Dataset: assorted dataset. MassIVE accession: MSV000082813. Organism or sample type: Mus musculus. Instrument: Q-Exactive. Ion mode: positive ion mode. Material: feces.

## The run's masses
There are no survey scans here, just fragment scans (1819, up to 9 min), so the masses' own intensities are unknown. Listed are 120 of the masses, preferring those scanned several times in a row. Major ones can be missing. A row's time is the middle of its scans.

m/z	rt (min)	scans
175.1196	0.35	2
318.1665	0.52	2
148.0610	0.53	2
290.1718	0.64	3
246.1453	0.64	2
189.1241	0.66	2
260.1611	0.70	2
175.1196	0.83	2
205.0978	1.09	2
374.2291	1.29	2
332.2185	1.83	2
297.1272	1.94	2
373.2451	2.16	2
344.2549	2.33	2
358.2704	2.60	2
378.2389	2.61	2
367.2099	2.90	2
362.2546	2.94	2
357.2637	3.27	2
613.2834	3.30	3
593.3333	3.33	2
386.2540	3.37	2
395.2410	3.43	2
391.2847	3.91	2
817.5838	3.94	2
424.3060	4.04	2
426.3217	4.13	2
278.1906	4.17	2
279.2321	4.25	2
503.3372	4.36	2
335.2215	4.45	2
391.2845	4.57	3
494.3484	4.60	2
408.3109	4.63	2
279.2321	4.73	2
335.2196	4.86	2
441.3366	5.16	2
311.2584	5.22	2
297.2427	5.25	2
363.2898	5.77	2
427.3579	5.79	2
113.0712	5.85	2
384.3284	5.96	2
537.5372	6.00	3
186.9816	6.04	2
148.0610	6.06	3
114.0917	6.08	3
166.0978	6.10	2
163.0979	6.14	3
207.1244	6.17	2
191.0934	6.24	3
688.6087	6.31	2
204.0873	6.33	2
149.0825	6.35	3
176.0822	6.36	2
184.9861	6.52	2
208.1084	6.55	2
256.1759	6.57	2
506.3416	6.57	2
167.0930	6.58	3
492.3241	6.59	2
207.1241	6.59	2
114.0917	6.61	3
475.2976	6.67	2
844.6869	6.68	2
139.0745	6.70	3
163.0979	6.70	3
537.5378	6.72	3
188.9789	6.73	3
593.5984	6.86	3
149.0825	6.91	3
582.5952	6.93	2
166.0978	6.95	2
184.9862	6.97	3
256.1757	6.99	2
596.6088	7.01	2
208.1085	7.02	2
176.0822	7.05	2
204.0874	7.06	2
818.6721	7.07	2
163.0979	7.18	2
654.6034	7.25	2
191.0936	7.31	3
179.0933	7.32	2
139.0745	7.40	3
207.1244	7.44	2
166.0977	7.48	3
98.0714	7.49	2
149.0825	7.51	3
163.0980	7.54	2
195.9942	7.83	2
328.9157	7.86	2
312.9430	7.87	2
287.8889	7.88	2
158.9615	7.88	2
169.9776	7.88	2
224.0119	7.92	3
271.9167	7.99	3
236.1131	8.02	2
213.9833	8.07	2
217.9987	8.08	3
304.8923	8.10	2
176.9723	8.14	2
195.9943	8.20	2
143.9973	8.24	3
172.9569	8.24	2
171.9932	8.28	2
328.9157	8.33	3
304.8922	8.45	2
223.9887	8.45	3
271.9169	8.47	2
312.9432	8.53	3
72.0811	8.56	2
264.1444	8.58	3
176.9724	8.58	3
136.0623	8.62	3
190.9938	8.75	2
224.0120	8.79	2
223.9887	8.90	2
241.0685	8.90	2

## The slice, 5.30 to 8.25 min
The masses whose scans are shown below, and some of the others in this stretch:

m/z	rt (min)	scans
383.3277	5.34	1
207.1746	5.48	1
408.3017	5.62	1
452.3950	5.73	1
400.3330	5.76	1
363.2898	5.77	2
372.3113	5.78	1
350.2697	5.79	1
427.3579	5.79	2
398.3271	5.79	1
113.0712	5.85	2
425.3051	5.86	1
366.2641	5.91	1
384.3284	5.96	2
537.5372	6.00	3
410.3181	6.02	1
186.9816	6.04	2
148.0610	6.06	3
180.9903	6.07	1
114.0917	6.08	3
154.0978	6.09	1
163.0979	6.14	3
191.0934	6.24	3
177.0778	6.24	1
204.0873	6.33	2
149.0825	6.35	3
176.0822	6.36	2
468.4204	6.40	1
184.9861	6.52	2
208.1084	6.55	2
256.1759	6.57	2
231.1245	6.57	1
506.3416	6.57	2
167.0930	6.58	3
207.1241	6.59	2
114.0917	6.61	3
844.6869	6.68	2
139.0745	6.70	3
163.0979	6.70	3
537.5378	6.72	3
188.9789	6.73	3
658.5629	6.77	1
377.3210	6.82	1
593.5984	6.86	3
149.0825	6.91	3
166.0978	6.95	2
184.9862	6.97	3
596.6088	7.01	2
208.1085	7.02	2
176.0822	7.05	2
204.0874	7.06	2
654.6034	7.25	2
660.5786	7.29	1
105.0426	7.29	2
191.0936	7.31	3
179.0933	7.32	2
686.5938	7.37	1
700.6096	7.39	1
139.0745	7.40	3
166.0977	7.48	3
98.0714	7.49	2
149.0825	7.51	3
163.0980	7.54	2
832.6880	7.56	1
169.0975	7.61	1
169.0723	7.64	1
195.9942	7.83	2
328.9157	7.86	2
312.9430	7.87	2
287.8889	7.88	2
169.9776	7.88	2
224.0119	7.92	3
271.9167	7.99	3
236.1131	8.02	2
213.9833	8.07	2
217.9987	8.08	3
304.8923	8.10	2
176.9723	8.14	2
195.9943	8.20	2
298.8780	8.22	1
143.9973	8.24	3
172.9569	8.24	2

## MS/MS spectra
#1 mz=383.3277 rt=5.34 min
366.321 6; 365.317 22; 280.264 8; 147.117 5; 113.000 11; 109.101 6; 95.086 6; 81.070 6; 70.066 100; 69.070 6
Formula C22H42N2O3 ([M+H]+), rings plus double bonds: 3. No structure assigned.

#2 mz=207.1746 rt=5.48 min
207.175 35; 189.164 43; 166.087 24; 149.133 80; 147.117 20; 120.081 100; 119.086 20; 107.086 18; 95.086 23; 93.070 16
Neutral losses: H2O to 189.164. By mass alone: 149.133 C11H17+, 147.117 C11H15+, 119.086 C9H11+, 107.086 C8H11+, 95.086 C7H11+. Formula: undetermined. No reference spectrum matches.

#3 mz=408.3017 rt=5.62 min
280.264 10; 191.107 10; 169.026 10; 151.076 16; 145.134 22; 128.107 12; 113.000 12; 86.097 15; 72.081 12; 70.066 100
By mass alone: 145.134 C7H17N2O+, 128.107 C7H14NO+, 86.097 C5H12N+, 72.081 C4H10N+, 70.066 C4H8N+. Possible markers: 70.066 (proline immonium). Formula candidates: C26H38N3O+ 0.10. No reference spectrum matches.

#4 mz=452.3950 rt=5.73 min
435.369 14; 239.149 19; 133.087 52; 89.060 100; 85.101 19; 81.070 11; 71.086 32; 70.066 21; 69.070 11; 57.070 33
Ion formula C24H54NO6+; adduct and structure open. Estimated probability 1.00.

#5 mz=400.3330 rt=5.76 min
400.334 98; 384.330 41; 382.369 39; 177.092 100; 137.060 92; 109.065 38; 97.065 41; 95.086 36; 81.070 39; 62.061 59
By mass alone: 137.060 C8H9O2+, 109.065 C7H9O+, 97.065 C6H9O+, 81.070 C6H9+, 62.061 C2H8NO+. Formula: undetermined. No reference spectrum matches.

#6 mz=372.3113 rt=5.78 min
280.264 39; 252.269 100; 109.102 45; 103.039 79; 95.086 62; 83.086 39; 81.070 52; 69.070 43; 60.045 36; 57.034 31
Ion formula C21H42NO4+; adduct and structure open. Estimated probability 1.00.

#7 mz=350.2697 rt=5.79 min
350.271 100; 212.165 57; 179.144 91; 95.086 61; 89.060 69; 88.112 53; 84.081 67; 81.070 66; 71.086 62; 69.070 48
Ion formula C21H36NO3+; adduct and structure open. Estimated probability 0.99.

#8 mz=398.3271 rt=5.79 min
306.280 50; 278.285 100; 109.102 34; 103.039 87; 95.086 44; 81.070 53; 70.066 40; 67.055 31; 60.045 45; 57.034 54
Ion formula probably C23H44NO4+. Estimated probability 0.78.

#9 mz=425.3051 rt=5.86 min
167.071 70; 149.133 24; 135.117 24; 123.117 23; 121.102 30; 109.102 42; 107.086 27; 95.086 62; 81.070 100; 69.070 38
Ion formula C28H41O3+; adduct and structure open. Estimated probability 1.00. Class: Prenol lipids.

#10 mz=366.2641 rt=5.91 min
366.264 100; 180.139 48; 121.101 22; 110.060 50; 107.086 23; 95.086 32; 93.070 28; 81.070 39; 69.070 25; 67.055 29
Ion formula C21H36NO4+; adduct and structure open. Estimated probability 1.00.

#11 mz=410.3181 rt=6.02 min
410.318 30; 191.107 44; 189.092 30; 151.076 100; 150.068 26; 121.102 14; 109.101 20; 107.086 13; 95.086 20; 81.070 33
Level 4: C28H42O2+.

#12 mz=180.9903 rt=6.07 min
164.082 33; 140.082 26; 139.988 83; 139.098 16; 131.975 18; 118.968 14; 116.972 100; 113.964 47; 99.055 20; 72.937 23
Formula: undetermined. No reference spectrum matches.

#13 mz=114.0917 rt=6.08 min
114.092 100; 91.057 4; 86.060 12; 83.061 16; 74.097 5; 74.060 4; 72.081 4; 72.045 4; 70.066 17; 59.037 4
Ion formula C6H12NO+; adduct and structure open. May be an in-source fragment. Estimated probability 0.94.

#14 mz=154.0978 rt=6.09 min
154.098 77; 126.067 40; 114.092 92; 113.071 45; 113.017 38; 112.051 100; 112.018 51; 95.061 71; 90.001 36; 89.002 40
Ion formula C7H12N3O+; adduct and structure open. Estimated probability 1.00.

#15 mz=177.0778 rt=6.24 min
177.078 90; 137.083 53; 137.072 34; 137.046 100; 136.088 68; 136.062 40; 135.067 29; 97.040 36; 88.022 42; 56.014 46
Neutral losses: C2H2O to 135.067. By mass alone: 137.083 C6H9N4+, 137.046 C5H5N4O+, 136.062 C5H6N5+, 97.040 C4H5N2O+, 56.014 C2H2NO+. Possible markers: 136.062 (protonated adenine). Formula: undetermined. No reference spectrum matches.

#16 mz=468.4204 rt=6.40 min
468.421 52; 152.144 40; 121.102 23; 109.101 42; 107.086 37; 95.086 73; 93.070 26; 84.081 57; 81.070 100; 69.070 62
C32H54NO+; most likely C32H53NO as [M+H]+. No structure assigned. Estimated probability 0.84. Class: Prenol lipids.

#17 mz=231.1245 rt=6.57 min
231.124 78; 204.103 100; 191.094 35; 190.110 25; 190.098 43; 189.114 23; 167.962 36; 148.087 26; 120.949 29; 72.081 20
Neutral losses: C2H2O to 189.114. Ion formula probably C12H15N4O+. The call may need more than this one scan.

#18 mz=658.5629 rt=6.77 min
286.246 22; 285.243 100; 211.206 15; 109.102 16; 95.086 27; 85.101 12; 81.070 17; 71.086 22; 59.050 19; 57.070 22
Ion formula probably C38H76NO7+. Estimated probability 0.78.

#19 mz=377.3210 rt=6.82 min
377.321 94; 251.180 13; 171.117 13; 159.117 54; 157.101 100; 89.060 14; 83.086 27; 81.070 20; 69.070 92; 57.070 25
Ion formula C28H41+; adduct and structure open. Estimated probability 0.99.
Chance of each structure for C28H44O2 [M+H-2H2O]+:
- CC1=C(C=CC2=CCCC3(C)C2CCC3C(C)C=CC(C)C(C)C)CC(O)CC1O 0.06
- CC(C)C(C)C=CC(C)C1CCC2C3=C(CCC21C)C1(C)CCC(O)CC1(O)C=C3 (in silico) 0.05
- other 0.89

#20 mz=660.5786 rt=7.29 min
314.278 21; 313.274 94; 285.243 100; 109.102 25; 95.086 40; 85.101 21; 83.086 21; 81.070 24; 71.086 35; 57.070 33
C38H78NO7+; most likely C38H74O7 as [M+NH4]+. No structure assigned. Estimated probability 0.95. Class: Glycerolipids.

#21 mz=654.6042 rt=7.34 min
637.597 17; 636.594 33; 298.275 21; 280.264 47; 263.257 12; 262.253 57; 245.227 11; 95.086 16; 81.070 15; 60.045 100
C40H80NO5+; most likely C40H79NO5 as [M+H]+. No structure assigned. Estimated probability 0.99. Class: Sphingolipids.

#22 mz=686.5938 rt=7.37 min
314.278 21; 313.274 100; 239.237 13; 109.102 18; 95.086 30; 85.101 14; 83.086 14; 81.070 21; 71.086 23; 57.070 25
Ion formula probably C40H80NO7+. Estimated probability 0.85.

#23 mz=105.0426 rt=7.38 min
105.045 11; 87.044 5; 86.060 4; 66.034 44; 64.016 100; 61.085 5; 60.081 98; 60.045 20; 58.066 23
Ion formula C4H6N2Na+; adduct and structure open. This ion alone may not settle the call. Estimated probability 0.96.

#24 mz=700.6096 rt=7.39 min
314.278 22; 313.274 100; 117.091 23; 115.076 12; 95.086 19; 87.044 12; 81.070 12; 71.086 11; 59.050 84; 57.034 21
Ion formula probably C41H82NO7+. Estimated probability 0.74.

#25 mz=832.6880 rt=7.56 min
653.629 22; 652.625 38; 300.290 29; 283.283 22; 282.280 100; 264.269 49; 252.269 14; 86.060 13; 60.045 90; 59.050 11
C47H94NO10+; most likely C47H93NO10 as [M+H]+. No structure assigned. Estimated probability 0.98.

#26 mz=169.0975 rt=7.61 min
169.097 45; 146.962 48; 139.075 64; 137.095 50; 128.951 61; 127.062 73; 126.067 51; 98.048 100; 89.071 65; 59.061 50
Ion formula probably C8H13N2O2+.

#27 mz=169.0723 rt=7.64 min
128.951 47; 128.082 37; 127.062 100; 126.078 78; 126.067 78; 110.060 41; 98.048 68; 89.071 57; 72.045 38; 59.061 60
Neutral losses: C2H2O to 127.062, HNCO to 126.067. C6H9N4O2+; most likely C6H8N4O2 as [M+H]+. No structure assigned.

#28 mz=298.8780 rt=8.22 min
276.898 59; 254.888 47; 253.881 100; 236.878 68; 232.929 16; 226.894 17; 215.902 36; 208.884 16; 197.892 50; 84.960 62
Reads as inorganic or metal-containing ion. Estimated probability 0.80.

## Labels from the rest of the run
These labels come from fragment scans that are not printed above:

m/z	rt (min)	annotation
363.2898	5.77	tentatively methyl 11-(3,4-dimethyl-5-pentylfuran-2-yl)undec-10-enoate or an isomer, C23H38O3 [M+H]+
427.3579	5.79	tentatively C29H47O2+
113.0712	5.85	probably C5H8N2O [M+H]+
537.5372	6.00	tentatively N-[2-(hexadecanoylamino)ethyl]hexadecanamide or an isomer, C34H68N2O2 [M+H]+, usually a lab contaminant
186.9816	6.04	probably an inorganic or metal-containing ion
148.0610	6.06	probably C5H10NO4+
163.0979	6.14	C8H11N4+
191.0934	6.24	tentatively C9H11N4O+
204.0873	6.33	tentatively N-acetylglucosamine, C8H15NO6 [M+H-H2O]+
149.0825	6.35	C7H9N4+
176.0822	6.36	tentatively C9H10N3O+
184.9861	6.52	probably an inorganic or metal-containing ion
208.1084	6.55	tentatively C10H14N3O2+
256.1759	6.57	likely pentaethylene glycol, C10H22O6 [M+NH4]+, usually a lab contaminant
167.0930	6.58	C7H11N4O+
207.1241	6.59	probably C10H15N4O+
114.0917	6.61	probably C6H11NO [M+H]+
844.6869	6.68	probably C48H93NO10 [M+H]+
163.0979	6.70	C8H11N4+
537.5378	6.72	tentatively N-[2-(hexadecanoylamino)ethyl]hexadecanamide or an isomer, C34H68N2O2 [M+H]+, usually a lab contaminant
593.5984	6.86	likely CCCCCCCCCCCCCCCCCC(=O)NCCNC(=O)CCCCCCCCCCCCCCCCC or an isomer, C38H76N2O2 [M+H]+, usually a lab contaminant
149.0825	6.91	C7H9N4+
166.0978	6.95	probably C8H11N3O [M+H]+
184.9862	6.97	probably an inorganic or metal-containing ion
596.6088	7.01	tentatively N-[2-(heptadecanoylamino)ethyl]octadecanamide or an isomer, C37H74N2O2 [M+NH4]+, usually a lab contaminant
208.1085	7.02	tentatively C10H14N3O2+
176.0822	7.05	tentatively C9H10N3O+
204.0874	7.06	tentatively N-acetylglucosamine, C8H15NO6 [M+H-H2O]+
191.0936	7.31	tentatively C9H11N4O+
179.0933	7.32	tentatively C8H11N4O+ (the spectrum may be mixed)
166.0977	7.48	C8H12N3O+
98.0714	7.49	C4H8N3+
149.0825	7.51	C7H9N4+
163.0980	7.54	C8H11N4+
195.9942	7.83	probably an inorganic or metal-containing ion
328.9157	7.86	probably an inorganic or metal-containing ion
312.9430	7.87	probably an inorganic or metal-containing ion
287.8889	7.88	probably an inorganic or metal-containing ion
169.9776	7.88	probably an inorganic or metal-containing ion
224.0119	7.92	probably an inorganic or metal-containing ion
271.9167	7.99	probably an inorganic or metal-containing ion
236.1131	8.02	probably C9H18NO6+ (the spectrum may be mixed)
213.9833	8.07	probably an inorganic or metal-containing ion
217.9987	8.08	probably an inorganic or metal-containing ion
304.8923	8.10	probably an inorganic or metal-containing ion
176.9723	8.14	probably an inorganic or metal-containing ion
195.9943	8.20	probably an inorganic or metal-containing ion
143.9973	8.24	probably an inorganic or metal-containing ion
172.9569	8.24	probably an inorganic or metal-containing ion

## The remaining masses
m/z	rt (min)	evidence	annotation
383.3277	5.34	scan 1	probably C22H42N2O3 [M+H]+
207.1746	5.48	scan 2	unknown
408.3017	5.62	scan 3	unknown
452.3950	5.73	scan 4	C24H54NO6+
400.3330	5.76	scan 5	unknown
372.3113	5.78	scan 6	C21H42NO4+
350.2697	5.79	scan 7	C21H36NO3+
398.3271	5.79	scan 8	tentatively C23H44NO4+
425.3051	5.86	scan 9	C28H41O3+
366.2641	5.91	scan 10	C21H36NO4+
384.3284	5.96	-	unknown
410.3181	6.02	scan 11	C28H42O2+
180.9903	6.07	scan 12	unknown
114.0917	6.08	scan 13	C6H12NO+
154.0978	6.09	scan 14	C7H12N3O+
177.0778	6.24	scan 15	unknown
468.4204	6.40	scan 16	probably C32H53NO [M+H]+
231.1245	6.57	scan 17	tentatively C12H15N4O+
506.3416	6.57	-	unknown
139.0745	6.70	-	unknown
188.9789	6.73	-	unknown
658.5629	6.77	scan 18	tentatively C38H76NO7+
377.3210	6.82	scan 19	C28H41+
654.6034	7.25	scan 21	probably C40H79NO5 [M+H]+
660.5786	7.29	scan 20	probably C38H74O7 [M+NH4]+
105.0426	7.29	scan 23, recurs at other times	probably C4H6N2Na+ (perhaps background, or a peak's tail)
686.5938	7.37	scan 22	tentatively C40H80NO7+
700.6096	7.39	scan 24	tentatively C41H82NO7+
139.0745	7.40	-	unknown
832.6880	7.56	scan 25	probably C47H93NO10 [M+H]+
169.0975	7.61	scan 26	tentatively C8H13N2O2+
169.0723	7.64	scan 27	probably C6H8N4O2 [M+H]+
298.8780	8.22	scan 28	probably an inorganic or metal-containing ion